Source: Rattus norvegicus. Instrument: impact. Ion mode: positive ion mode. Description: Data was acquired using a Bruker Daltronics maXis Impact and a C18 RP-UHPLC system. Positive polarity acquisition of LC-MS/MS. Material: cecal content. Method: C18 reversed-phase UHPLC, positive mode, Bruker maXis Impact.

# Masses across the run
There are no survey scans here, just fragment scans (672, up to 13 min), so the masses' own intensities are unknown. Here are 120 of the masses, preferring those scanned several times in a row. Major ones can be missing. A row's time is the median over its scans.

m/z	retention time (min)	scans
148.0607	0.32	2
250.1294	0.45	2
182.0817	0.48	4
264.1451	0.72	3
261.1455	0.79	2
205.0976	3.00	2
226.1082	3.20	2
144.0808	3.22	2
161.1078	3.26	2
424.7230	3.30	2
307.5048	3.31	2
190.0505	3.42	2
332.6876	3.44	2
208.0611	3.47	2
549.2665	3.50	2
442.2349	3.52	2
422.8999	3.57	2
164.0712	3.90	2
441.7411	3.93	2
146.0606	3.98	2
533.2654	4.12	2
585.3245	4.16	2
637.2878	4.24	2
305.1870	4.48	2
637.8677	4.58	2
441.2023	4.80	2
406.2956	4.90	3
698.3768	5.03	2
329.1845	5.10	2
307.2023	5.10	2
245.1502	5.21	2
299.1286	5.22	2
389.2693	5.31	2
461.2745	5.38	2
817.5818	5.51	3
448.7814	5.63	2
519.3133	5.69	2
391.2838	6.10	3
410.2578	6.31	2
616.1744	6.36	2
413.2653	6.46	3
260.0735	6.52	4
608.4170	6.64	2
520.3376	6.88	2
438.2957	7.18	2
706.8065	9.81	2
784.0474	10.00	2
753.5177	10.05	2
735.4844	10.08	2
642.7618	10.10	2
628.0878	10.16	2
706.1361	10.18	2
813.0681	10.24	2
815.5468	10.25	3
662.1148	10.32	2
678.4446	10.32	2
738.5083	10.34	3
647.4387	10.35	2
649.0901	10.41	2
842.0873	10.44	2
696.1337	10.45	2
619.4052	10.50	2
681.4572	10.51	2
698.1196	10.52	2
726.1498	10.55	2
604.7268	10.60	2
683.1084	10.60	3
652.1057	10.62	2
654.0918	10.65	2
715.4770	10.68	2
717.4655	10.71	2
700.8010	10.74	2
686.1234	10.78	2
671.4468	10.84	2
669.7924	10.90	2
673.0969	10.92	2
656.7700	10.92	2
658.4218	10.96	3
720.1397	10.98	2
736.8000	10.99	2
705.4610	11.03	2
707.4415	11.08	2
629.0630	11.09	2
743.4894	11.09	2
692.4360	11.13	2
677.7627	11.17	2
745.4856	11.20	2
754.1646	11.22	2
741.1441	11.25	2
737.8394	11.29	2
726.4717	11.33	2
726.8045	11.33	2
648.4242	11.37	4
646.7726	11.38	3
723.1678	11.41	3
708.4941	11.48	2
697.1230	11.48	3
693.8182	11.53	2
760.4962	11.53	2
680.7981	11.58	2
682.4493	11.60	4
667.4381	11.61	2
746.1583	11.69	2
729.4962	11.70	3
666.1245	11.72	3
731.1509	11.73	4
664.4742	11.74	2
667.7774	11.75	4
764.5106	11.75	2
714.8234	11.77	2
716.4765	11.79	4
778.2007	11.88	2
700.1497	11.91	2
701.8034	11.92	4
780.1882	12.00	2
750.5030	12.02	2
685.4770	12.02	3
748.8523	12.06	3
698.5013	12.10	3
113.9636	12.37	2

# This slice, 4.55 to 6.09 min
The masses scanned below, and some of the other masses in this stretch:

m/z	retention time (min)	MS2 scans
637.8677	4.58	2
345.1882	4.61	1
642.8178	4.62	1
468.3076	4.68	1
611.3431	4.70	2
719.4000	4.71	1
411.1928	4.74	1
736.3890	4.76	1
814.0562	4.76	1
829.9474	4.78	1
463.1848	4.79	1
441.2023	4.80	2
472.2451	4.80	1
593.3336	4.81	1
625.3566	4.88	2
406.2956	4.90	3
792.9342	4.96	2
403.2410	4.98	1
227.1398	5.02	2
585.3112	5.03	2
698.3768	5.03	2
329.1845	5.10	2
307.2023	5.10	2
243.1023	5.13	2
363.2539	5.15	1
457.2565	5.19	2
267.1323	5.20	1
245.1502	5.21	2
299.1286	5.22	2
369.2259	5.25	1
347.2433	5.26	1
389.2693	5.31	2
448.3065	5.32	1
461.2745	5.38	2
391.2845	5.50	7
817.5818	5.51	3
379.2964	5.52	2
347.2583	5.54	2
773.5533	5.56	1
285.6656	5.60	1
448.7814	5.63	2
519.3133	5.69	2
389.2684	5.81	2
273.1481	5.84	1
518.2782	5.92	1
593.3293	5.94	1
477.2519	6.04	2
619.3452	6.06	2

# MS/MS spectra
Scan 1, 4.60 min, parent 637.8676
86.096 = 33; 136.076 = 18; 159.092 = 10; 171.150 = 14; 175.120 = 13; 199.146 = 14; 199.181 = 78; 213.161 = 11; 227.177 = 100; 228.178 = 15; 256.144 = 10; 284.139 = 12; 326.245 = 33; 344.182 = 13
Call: By mass alone: 86.096 C5H12N+. Commonly read as 86.096 (leucine or isoleucine immonium), though other structures fit. No formula scored well. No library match.

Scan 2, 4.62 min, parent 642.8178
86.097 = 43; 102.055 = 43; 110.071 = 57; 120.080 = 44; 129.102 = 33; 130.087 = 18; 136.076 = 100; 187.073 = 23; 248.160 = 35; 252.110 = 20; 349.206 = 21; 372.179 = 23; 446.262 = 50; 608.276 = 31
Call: By mass alone: 102.055 C4H8NO2+, 86.097 C5H12N+. Commonly read as 86.097 (leucine or isoleucine immonium), though other structures fit. No formula scored well. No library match.

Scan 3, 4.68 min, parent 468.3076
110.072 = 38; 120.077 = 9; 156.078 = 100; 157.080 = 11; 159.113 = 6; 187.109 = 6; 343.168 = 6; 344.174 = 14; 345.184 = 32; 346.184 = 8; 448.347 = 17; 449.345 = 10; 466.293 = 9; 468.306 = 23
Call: Ion C24H42N3O6+, likely [M+H]+ of C24H41N3O6; structure open. A better scan would help confirm this. (p = 0.72).
Possible structures for C24H41N3O6 [M+H]+ (probability): CCCCCCCCC1OOC(CCCCCCCC(=O)NC(Cc2cnc[nH]2)C(=O)O)O1 (in silico) 14%; other 86%
Peaks: m/z 468.306 C24H42N3O6+ (precursor); m/z 187.109 C8H15N2O3+; m/z 159.113 C7H15N2O2+; m/z 156.078 C6H10N3O2+; m/z 120.077 C3H10N3O2+; m/z 110.072 C5H8N3+

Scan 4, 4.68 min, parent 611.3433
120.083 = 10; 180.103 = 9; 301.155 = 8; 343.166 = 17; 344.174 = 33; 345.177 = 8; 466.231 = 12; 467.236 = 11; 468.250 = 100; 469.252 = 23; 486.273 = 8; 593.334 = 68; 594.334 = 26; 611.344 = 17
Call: Ion C33H47N4O7+, likely [M+H]+ of C33H46N4O7; structure open. (p = 0.97). Class: Tetrapyrroles and derivatives.
Possible structures for C33H46N4O7 [M+H]+ (probability): CCC1C(C=C2NC(Cc3[nH]c(CC4NC(=O)C(C(C)O)=C4C)c(C)c3CCC(=O)O)=C(CCC(=O)O)C2C)NC(=O)C1C 6%; CC=C1C(O)NC(Cc2[nH]c(C=c3[nH]c(=C(O)C4NC(=O)C(C)C4CC)c(C)c3CCC(=O)O)c(CCC(=O)O)c2C)C1C 6%; other 88%
Peaks: m/z 611.344 C33H47N4O7+ (precursor); m/z 593.334 C33H45N4O6+ (loss of H2O); m/z 486.273 C30H36N3O3+; m/z 467.236 C30H31N2O3+; m/z 466.231 C26H32N3O5+ (loss of C7H15NO2); m/z 301.155 C17H21N2O3+; m/z 180.103 C10H14NO2+

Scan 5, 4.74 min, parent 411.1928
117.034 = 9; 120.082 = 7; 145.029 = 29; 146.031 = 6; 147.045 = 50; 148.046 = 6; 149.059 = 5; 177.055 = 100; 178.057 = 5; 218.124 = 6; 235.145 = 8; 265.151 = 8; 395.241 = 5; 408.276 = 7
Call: [M+H]+ of C23H26N2O5, probably COc1cc(C=CC(=O)NCCCCNC(=O)C=Cc2ccc(O)cc2)ccc1O. (p = 0.71). Class: Cinnamic acids and derivatives.
Possible structures for C23H26N2O5 [M+H]+ (probability): COc1cc(C=CC(=O)NCCCCNC(=O)C=Cc2ccc(O)cc2)ccc1O 71%; Coumaroyl feruloylputrescine, COc1cc(C=CC(=O)N(CCCCN)C(=O)C=Cc2ccc(O)cc2)ccc1O 4%; other 25%
Peaks: m/z 235.145 C13H19N2O2+ from *NCCCCNC(=O)C=Cc1ccc(O)cc1; m/z 177.055 C10H9O3+ feruloyl acylium; m/z 149.059 C9H9O2+; m/z 147.045 C9H7O2+ coumaroyl acylium; m/z 145.029 C9H5O2+; m/z 120.082 C8H10N+; m/z 117.034 C8H5O+

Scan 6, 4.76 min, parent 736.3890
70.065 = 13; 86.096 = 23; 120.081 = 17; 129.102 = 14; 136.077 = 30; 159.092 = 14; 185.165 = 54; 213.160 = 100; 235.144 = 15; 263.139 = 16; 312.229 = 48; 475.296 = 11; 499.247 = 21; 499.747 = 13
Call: By mass alone: 86.096 C5H12N+, 70.065 C4H8N+. Commonly read as 86.096 (leucine or isoleucine immonium), though other structures fit. No formula scored well. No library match.

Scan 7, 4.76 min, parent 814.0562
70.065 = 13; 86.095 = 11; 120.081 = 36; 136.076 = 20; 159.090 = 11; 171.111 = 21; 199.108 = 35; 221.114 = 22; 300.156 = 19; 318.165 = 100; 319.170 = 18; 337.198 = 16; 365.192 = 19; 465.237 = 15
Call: By mass alone: 86.095 C5H12N+, 70.065 C4H8N+. No formula scored well. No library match.

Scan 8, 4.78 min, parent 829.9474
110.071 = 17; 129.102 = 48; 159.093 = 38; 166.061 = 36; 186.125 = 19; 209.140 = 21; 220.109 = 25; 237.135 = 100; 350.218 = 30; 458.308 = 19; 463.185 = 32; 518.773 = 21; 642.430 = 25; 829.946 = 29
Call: No formula scored well. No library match.

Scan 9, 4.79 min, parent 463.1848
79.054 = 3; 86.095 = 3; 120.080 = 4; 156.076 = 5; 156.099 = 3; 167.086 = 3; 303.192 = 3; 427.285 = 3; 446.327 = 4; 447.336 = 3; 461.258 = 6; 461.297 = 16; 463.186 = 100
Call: Composition C24H28N2NaO6+; not identified further. This ion alone may not settle the call.

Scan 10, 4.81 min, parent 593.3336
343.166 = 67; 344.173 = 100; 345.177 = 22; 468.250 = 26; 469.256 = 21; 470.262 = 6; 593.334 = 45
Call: Ion C33H45N4O6+, likely [M+H]+ of C33H44N4O6; structure open. (p = 0.88). Class: Tetrapyrroles and derivatives.
Possible structures for C33H44N4O6 [M+H]+ (probability): CCC1=C(C)C(=O)NC1CC1=NC(=Cc2[nH]c(CC3NC(=O)C(CC)C3C)c(C)c2CCC(=O)O)C(CCC(=O)O)=C1C (in silico) 12%; CCC=C(C)C(Cc1[nH]c(C=C2N=C(CC3NC(=O)C(C)=C3CC)C(C)=C2CCC(=O)O)c(CCC(=O)O)c1C)NC=O 4%; other 84%
Peaks: m/z 593.334 C33H45N4O6+ (precursor); m/z 469.256 C28H37O6+ (loss of C5H8N4); m/z 344.173 C22H22N3O+

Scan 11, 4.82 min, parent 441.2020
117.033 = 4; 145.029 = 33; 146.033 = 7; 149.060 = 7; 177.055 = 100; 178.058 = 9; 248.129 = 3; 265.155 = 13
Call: [M+H]+ of Diferuloyl putrescine (C24H28N2O6); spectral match. COc1cc(C=CC(=O)NCCCCNC(=O)C=Cc2ccc(O)c(OC)c2)ccc1O No standard was run, so an isomer is possible. Compound class: Benzenoids / Phenols.
Peaks: m/z 265.155 C14H21N2O3+ from *NCCCCNC(=O)C=Cc1ccc(O)c(OC)c1; m/z 248.129 C14H18NO3+ from *CCCCNC(=O)C=Cc1ccc(O)c(OC)c1; m/z 177.055 C10H9O3+ feruloyl acylium; m/z 149.060 C9H9O2+ from *C=Cc1ccc(O)c(OC)c1; m/z 145.029 C9H5O2+; m/z 117.033 C8H5O+

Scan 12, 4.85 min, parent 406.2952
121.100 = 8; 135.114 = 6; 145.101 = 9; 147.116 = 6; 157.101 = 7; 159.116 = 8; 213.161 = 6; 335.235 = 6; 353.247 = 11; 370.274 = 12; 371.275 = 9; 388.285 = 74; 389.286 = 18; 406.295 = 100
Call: Composition C24H40NO4+; not identified further. (p = 1.00). Class: Steroids and steroid derivatives.
Peaks: m/z 406.295 C24H40NO4+ (precursor); m/z 388.285 C24H38NO3+ (loss of H2O); m/z 370.274 C24H36NO2+ (loss of 2 H2O); m/z 353.247 C24H33O2+ (loss of 2 H2O + NH3); m/z 335.235 C24H31O+; m/z 213.161 C16H21+ (loss of C8H19NO4); m/z 159.116 C12H15+; m/z 157.101 C12H13+; m/z 147.116 C11H15+; m/z 145.101 C11H13+; m/z 121.100 C9H13+

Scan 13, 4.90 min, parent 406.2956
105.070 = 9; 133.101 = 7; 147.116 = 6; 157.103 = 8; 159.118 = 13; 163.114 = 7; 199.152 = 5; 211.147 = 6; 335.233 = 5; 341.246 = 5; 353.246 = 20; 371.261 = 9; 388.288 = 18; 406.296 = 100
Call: Composition C24H40NO4+; not identified further. (p = 0.94). Class: Steroids and steroid derivatives.
Peaks: m/z 406.296 C24H40NO4+ (precursor); m/z 388.288 C24H38NO3+ (loss of H2O); m/z 371.261 C24H35O3+ (loss of H2O + NH3); m/z 353.246 C24H33O2+ (loss of 2 H2O + NH3); m/z 341.246 C23H33O2+; m/z 335.233 C24H31O+; m/z 211.147 C16H19+; m/z 159.118 C12H15+; m/z 147.116 C11H15+; m/z 133.101 C10H13+; m/z 105.070 C8H9+

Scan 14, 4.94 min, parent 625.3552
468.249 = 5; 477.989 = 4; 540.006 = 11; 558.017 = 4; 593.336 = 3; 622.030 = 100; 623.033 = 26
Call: Ion formula probably C34H49N4O7+. A better scan would help confirm this. Much of the strong signal is not assigned to this ion.

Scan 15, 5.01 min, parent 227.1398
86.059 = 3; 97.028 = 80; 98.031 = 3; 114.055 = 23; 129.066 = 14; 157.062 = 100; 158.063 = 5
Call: Ion C11H19N2O3+, likely [M+H]+ of C11H18N2O3; structure open. (p = 1.00). Class: Azolidines.
Peaks: m/z 157.062 C6H9N2O3+ (loss of C5H10); m/z 129.066 C5H9N2O2+ (loss of C6H10O); m/z 114.055 C5H8NO2+ (loss of C6H11NO); m/z 97.028 C5H5O2+ (loss of C6H14N2O)

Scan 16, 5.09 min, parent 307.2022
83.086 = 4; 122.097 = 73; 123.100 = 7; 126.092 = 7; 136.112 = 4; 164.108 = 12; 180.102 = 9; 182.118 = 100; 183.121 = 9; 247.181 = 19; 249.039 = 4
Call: Ion formula probably C17H27N2O3+. (p = 0.51).
Peaks: m/z 247.181 C15H23N2O+ (loss of C2H4O2); m/z 182.118 C10H16NO2+ (loss of C7H11NO); m/z 180.102 C10H14NO2+ (loss of C7H13NO); m/z 164.108 C10H14NO+ (loss of C7H13NO2); m/z 126.092 C7H12NO+ (loss of C10H15NO2); m/z 122.097 C8H12N+ (loss of C9H15NO3); m/z 83.086 C6H11+

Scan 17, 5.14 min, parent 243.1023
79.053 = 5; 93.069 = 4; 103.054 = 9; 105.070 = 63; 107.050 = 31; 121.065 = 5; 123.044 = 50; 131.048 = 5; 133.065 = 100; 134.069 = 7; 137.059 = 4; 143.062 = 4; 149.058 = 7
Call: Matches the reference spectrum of Equol. Formula C15H14O3, ion [M+H]+, structure Oc1ccc(C2COc3cc(O)ccc3C2)cc1. Compound class: Isoflavonoids.
Peaks: m/z 149.058 C9H9O2+ from *C1COc2cc(O)ccc2C1; m/z 133.065 C9H9O+ (loss of C6H6O2); m/z 123.044 C7H7O2+ (loss of C8H8O); m/z 107.050 C7H7O+ hydroxybenzyl; m/z 105.070 C8H9+ (loss of C7H6O3); m/z 103.054 C8H7+ (loss of C7H8O3); m/z 79.053 C6H7+ (loss of C9H8O3)

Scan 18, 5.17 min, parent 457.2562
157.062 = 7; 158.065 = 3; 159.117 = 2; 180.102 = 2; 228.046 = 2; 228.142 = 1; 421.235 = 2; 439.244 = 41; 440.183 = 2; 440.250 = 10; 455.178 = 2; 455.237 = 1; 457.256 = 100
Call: Ion C25H38NaO6+, likely [M+Na]+ of C25H38O6; structure open. (p = 0.87).
Peaks: m/z 457.256 C25H38NaO6+ (precursor); m/z 439.244 C25H36NaO5+ (loss of H2O); m/z 157.062 C9H10NaO+

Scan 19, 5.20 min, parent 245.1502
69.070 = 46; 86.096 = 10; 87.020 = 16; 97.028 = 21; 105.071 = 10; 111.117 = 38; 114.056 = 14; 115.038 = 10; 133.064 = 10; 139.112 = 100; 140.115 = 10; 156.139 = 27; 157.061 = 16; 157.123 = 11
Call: Ion C11H21N2O4+, likely [M+H]+ of C11H20N2O4; structure open. (p = 0.99). Class: Carboxylic acids and derivatives.
Possible structures for C11H20N2O4 [M+H]+ (probability): 2-(carbamoylcarbamoyl)-2-ethyl-3-methylhexanoic acid, CCCC(C)C(CC)(C(=O)O)C(=O)NC(N)=O 46%; CCC(CC)C(CC)(C(=O)O)C(=O)NC(N)=O (in silico) 3%; other 51%
Peaks: m/z 157.123 C9H17O2+ (loss of C2H4N2O2); m/z 157.061 C6H9N2O3+ (loss of C5H12O); m/z 156.139 C9H18NO+ (loss of C2H3NO3); m/z 139.112 C9H15O+ (loss of C2H6N2O3); m/z 133.064 C9H9O+; m/z 115.038 C5H7O3+ (loss of C6H14N2O); m/z 114.056 C5H8NO2+ (loss of C6H13NO2); m/z 111.117 C8H15+ (loss of C3H6N2O4); m/z 105.071 C8H9+; m/z 97.028 C5H5O2+ (loss of C6H16N2O2); m/z 87.020 C2H3N2O2+ (loss of C9H18O2); m/z 86.096 C5H12N+ (loss of C6H9NO4); m/z 69.070 C5H9+ (loss of C6H12N2O4)

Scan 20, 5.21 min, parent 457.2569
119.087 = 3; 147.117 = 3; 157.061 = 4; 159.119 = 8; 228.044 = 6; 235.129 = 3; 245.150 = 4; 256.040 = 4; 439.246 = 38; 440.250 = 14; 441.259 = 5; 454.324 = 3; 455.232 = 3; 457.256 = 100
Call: Ion C25H38NaO6+, likely [M+Na]+ of C25H38O6; structure open. A better scan would help confirm this. (p = 0.83).
Peaks: m/z 457.256 C25H38NaO6+ (precursor); m/z 439.246 C25H36NaO5+ (loss of H2O); m/z 245.150 C14H22NaO2+; m/z 235.129 C12H20NaO3+; m/z 157.061 C9H10NaO+; m/z 147.117 C11H15+; m/z 119.087 C9H11+

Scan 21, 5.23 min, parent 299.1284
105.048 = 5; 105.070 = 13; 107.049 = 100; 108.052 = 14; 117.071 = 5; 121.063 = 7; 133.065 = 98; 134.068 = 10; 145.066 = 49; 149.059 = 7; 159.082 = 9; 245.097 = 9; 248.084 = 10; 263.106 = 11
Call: C18H18O4, seen as [M+H]+. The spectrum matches Enterolactone, O=C1OCC(Cc2cccc(O)c2)C1Cc1cccc(O)c1 (MSI level 2). Stereochemistry is not determined. Class: Furanoid lignans.
Peaks: m/z 263.106 C18H15O2+ (loss of 2 H2O); m/z 245.097 C18H13O+ (loss of 3 H2O); m/z 159.082 C11H11O+ (loss of C7H8O3); m/z 149.059 C9H9O2+ (loss of C9H10O2); m/z 145.066 C10H9O+ (loss of C8H10O3); m/z 133.065 C9H9O+ (loss of C9H10O3); m/z 121.063 C8H9O+ (loss of C10H10O3); m/z 107.049 C7H7O+ from *Cc1cccc(O)c1; m/z 105.070 C8H9+ (loss of C10H10O4)

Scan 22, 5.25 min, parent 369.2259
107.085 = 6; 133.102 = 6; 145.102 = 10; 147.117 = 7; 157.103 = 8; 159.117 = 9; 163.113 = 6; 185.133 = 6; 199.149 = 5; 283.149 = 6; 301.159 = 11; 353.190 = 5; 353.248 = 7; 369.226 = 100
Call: Ion C18H34NaO6+, likely [M+Na]+ of C18H34O6; structure open. This ion alone may not settle the call. (p = 0.82).
Peaks: m/z 369.226 C18H34NaO6+ (precursor); m/z 353.190 C17H30NaO6+ (loss of CH4); m/z 301.159 C13H26NaO6+ (loss of C5H8); m/z 283.149 C13H24NaO5+ (loss of C5H10O); m/z 199.149 C15H19+; m/z 185.133 C14H17+; m/z 163.113 C11H15O+; m/z 159.117 C12H15+; m/z 157.103 C12H13+; m/z 147.117 C11H15+; m/z 145.102 C11H13+; m/z 133.102 C10H13+; m/z 107.085 C8H11+

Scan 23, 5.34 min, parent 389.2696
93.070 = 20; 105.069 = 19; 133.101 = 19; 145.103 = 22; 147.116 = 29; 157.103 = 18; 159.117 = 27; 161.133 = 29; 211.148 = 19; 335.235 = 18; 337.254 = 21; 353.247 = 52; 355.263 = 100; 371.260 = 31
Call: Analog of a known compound (CC(CCC(=O)OCC#CCO)C1CCC2C3CCC4CC(=O)CCC4(C)C3CC(O)C12C); mass difference -70.0419, -C4H6O. Ion C24H37O4+, neutral C24H36O4. The link is tentative.
Peaks: m/z 371.260 C24H35O3+ (loss of H2O); m/z 353.247 C24H33O2+ (loss of 2 H2O); m/z 211.148 C16H19+ (loss of C8H18O4); m/z 161.133 C12H17+; m/z 159.117 C12H15+; m/z 157.103 C12H13+; m/z 147.116 C11H15+; m/z 145.103 C11H13+; m/z 133.101 C10H13+; m/z 105.069 C8H9+; m/z 93.070 C7H9+

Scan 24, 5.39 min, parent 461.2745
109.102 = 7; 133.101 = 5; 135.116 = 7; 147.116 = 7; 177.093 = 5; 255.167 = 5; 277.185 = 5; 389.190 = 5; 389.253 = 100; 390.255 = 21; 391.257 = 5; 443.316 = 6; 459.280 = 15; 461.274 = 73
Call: Ion C21H42NaO9+, likely [M+Na]+ of C21H42O9; structure open. A better scan would help confirm this. (p = 0.71).
Possible structures for C21H42O9 [M+Na]+ (probability): CCCCCCOCCOCCOCCOCCOCCOCCOCCC(=O)O 26%; CC(O)COC(C)COC(C)COC(C)COC(C)COC(C)COCCC(=O)O 5%; other 69%
Peaks: m/z 461.274 C21H42NaO9+ (precursor); m/z 177.093 C11H13O2+; m/z 133.101 C10H13+; m/z 109.102 C8H13+

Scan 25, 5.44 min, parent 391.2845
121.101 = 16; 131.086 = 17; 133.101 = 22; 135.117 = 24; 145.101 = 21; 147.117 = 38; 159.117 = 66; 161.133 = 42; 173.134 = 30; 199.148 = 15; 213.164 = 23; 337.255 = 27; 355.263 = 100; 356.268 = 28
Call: Ion C24H39O4+, likely [M+H]+ of C24H38O4; structure open. (p = 0.81). Class: Steroids and steroid derivatives.
Possible structures (probability): CC(CCC(=O)O)C1CCC2C3CC(=O)C4CC(O)CCC4(C)C3CCC12C as [M+H]+ 16%; 3beta,7beta-Dihydroxychol-5-en-24-oic Acid, CC(CCC(=O)O)C1CCC2C3C(O)C=C4CC(O)CCC4(C)C3CCC12C as [M+H]+ 6%; Muricholic acid, CC(CCC(=O)O)C1CCC2C3C(O)C(O)C4CC(O)CCC4(C)C3CCC12C as [M+H-H2O]+ 4%; 12alpha-hydroxy-3-oxo-5beta-cholan-24-oate, CC(CCC(=O)O)C1CCC2C3CCC4CC(=O)CCC4(C)C3CC(O)C12C as [M+H]+ 4%; other 70%
Peaks: m/z 355.263 C24H35O2+ (loss of 2 H2O); m/z 337.255 C24H33O+ (loss of 3 H2O); m/z 213.164 C16H21+ (loss of C8H18O4); m/z 199.148 C15H19+ (loss of C9H20O4); m/z 173.134 C13H17+; m/z 161.133 C12H17+; m/z 159.117 C12H15+; m/z 147.117 C11H15+; m/z 145.101 C11H13+; m/z 135.117 C10H15+; m/z 133.101 C10H13+; m/z 131.086 C10H11+; m/z 121.101 C9H13+

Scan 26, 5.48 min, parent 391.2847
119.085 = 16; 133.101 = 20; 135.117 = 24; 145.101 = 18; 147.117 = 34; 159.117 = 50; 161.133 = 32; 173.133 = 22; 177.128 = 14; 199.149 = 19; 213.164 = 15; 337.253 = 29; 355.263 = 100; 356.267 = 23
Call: Ion C24H39O4+, likely [M+H]+ of C24H38O4; structure open. (p = 0.81). Class: Steroids and steroid derivatives.
Possible structures (probability): CC(CCC(=O)O)C1CCC2C3CC(=O)C4CC(O)CCC4(C)C3CCC12C as [M+H]+ 16%; 3beta,7beta-Dihydroxychol-5-en-24-oic Acid, CC(CCC(=O)O)C1CCC2C3C(O)C=C4CC(O)CCC4(C)C3CCC12C as [M+H]+ 6%; Muricholic acid, CC(CCC(=O)O)C1CCC2C3C(O)C(O)C4CC(O)CCC4(C)C3CCC12C as [M+H-H2O]+ 4%; 12alpha-hydroxy-3-oxo-5beta-cholan-24-oate, CC(CCC(=O)O)C1CCC2C3CCC4CC(=O)CCC4(C)C3CC(O)C12C as [M+H]+ 4%; other 70%
Peaks: m/z 355.263 C24H35O2+ (loss of 2 H2O); m/z 337.253 C24H33O+ (loss of 3 H2O); m/z 213.164 C16H21+ (loss of C8H18O4); m/z 199.149 C15H19+ (loss of C9H20O4); m/z 177.128 C12H17O+; m/z 173.133 C13H17+; m/z 161.133 C12H17+; m/z 159.117 C12H15+; m/z 147.117 C11H15+; m/z 145.101 C11H13+; m/z 135.117 C10H15+; m/z 133.101 C10H13+; m/z 119.085 C9H11+

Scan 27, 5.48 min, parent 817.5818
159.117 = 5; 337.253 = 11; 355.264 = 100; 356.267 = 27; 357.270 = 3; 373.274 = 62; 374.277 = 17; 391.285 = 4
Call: Composition C48H81O10+; not identified further. (p = 1.00). Class: Steroids and steroid derivatives.
Peaks: m/z 373.274 C24H37O3+; m/z 355.264 C24H35O2+; m/z 337.253 C24H33O+; m/z 159.117 C12H15+

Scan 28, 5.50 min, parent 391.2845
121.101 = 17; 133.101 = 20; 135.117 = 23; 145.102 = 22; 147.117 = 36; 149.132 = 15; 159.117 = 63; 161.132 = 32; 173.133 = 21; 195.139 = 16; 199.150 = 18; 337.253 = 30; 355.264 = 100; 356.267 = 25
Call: Ion C24H39O4+, likely [M+H]+ of C24H38O4; structure open. (p = 0.81). Class: Steroids and steroid derivatives.
Possible structures (probability): CC(CCC(=O)O)C1CCC2C3CC(=O)C4CC(O)CCC4(C)C3CCC12C as [M+H]+ 16%; 3beta,7beta-Dihydroxychol-5-en-24-oic Acid, CC(CCC(=O)O)C1CCC2C3C(O)C=C4CC(O)CCC4(C)C3CCC12C as [M+H]+ 6%; Muricholic acid, CC(CCC(=O)O)C1CCC2C3C(O)C(O)C4CC(O)CCC4(C)C3CCC12C as [M+H-H2O]+ 4%; 12alpha-hydroxy-3-oxo-5beta-cholan-24-oate, CC(CCC(=O)O)C1CCC2C3CCC4CC(=O)CCC4(C)C3CC(O)C12C as [M+H]+ 4%; other 70%
Peaks: m/z 355.264 C24H35O2+ (loss of 2 H2O); m/z 337.253 C24H33O+ (loss of 3 H2O); m/z 199.150 C15H19+ (loss of C9H20O4); m/z 195.139 C12H19O2+ (loss of C12H20O2); m/z 173.133 C13H17+; m/z 161.132 C12H17+; m/z 159.117 C12H15+; m/z 149.132 C11H17+; m/z 147.117 C11H15+; m/z 145.102 C11H13+; m/z 135.117 C10H15+; m/z 133.101 C10H13+; m/z 121.101 C9H13+

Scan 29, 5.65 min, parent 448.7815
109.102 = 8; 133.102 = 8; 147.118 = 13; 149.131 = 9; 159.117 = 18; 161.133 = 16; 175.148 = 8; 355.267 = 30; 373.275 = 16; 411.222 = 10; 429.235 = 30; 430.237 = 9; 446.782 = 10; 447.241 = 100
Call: By mass alone: 109.102 C8H13+. No formula scored well. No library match.

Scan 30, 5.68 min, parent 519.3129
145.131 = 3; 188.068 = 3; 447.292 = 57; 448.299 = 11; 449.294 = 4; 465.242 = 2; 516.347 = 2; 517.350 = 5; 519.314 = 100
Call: Ion C24H48NaO10+, likely [M+Na]+ of C24H48O10; structure open. (p = 0.83). Class: Carboxylic acids and derivatives.
Possible structures for C24H48O10 [M+Na]+ (probability): CC(O)COC(C)COC(C)COC(C)COC(C)COC(C)COC(C)COCCC(=O)O 22%; CC(O)COC(C)COC(C)COC(C)COC(C)COC(C)COC(C)COC(C)C(=O)O (in silico) 4%; CCCCCCCOCCOCCOCCOCCOCCOCCOCCOCCC(=O)O 3%; CC(CO)OCC(C)OCC(C)OCC(C)OCC(C)OCC(C)OCC(C)OCCC(=O)O (in silico) 3%; other 68%

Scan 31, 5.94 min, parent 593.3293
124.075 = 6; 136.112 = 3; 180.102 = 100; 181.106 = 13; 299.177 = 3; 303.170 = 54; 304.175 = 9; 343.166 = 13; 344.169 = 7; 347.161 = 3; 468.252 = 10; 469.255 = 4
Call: Tentatively Urobilinogen, CCC1=C(C)C(Cc2[nH]c(Cc3[nH]c(CC4NC(=O)C(C)=C4CC)c(C)c3CCC(=O)O)c(CCC(=O)O)c2C)NC1=O (C33H44N4O6, [M+H]+). (p = 0.64). Class: Tetrapyrroles and derivatives.
Possible structures for C33H44N4O6 [M+H]+ (probability): Urobilinogen, CCC1=C(C)C(Cc2[nH]c(Cc3[nH]c(CC4NC(=O)C(C)=C4CC)c(C)c3CCC(=O)O)c(CCC(=O)O)c2C)NC1=O 64%; CCC1=C(C)C(Cc2[nH]c(Cc3[nH]c(CC4NC(=O)C(CC)=C4C)c(C)c3CCC(=O)O)c(CCC(=O)O)c2C)NC1=O 6%; other 30%
Peaks: m/z 180.102 C10H14NO2+; m/z 124.075 C7H10NO+

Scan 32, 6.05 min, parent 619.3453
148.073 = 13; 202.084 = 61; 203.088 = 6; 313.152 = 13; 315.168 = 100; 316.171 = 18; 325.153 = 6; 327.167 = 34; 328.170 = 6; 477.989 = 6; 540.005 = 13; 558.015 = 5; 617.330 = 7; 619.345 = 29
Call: [M+Na]+ of C33H48N4O6, probably Stercobilinogen, CCC1C(=O)NC(Cc2[nH]c(Cc3[nH]c(CC4NC(=O)C(C)C4CC)c(C)c3CCC(=O)O)c(CCC(=O)O)c2C)C1C. (p = 0.71).
Possible structures for C33H48N4O6 [M+Na]+ (probability): Stercobilinogen, CCC1C(=O)NC(Cc2[nH]c(Cc3[nH]c(CC4NC(=O)C(C)C4CC)c(C)c3CCC(=O)O)c(CCC(=O)O)c2C)C1C 71%; other 29%

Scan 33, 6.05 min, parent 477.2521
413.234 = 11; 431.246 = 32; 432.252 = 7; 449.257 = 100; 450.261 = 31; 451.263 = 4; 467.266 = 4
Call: Mass differences fit CO to 449.257, CH2O2 to 431.246, CH2O2 + H2O to 413.234. No formula scored well. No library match.

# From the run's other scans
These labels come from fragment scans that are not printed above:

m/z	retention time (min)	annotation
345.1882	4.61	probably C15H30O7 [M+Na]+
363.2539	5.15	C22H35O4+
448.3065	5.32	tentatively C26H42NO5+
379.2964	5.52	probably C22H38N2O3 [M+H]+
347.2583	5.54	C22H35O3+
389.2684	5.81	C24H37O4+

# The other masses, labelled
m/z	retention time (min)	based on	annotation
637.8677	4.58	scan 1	unlabelled
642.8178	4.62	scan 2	unlabelled
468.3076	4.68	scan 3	probably C24H41N3O6 [M+H]+
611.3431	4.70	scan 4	probably C33H46N4O7 [M+H]+
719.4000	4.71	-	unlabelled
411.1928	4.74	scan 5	likely COc1cc(C=CC(=O)NCCCCNC(=O)C=Cc2ccc(O)cc2)ccc1O, C23H26N2O5 [M+H]+
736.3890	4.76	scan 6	unlabelled
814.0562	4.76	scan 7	unlabelled
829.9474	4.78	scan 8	unlabelled
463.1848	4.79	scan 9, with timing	probably [M+Na]+ of the molecule that gives 441.2023 (putatively Diferuloyl putrescine)
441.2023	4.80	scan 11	putatively Diferuloyl putrescine, C24H28N2O6 [M+H]+
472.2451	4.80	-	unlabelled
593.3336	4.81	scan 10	probably C33H44N4O6 [M+H]+
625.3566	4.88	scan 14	tentatively C34H49N4O7+ (the spectrum may be mixed)
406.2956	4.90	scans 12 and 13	C24H40NO4+
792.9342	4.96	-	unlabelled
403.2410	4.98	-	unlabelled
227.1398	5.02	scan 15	probably C11H18N2O3 [M+H]+
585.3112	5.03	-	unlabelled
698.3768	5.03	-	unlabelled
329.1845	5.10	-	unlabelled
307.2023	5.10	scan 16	tentatively C17H27N2O3+
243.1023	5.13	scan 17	putatively Equol, C15H14O3 [M+H]+
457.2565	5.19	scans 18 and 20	probably C25H38O6 [M+Na]+
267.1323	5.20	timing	probably [M+Na]+ of the molecule that gives 245.1502 (C11H20N2O4)
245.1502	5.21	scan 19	probably C11H20N2O4 [M+H]+
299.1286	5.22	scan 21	putatively Enterolactone, C18H18O4 [M+H]+
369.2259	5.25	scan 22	probably C18H34O6 [M+Na]+
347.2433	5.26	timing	probably [M+H]+ of the molecule that gives 369.2259 (C18H34O6)
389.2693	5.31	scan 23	C24H37O4+
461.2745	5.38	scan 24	probably C21H42O9 [M+Na]+
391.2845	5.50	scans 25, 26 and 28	probably C24H38O4 [M+H]+
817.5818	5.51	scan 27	C48H81O10+
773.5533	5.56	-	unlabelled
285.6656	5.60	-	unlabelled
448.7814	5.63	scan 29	unlabelled
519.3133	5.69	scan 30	probably C24H48O10 [M+Na]+
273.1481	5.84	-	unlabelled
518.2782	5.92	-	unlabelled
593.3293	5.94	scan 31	tentatively Urobilinogen, C33H44N4O6 [M+H]+
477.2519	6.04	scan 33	unlabelled
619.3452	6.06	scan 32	likely Stercobilinogen, C33H48N4O6 [M+Na]+

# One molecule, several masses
- At 4.80 min, 2 masses probably come from one molecule, putatively Diferuloyl putrescine (C24H28N2O6): 441.2023 [M+H]+ and 463.1848 [M+Na]+.
- At 5.21 min, 2 masses probably come from one molecule, C11H20N2O4: 245.1502 [M+H]+ and 267.1323 [M+Na]+.
- At 5.25 min, 2 masses probably come from one molecule, C18H34O6: 369.2259 [M+Na]+ and 347.2433 [M+H]+.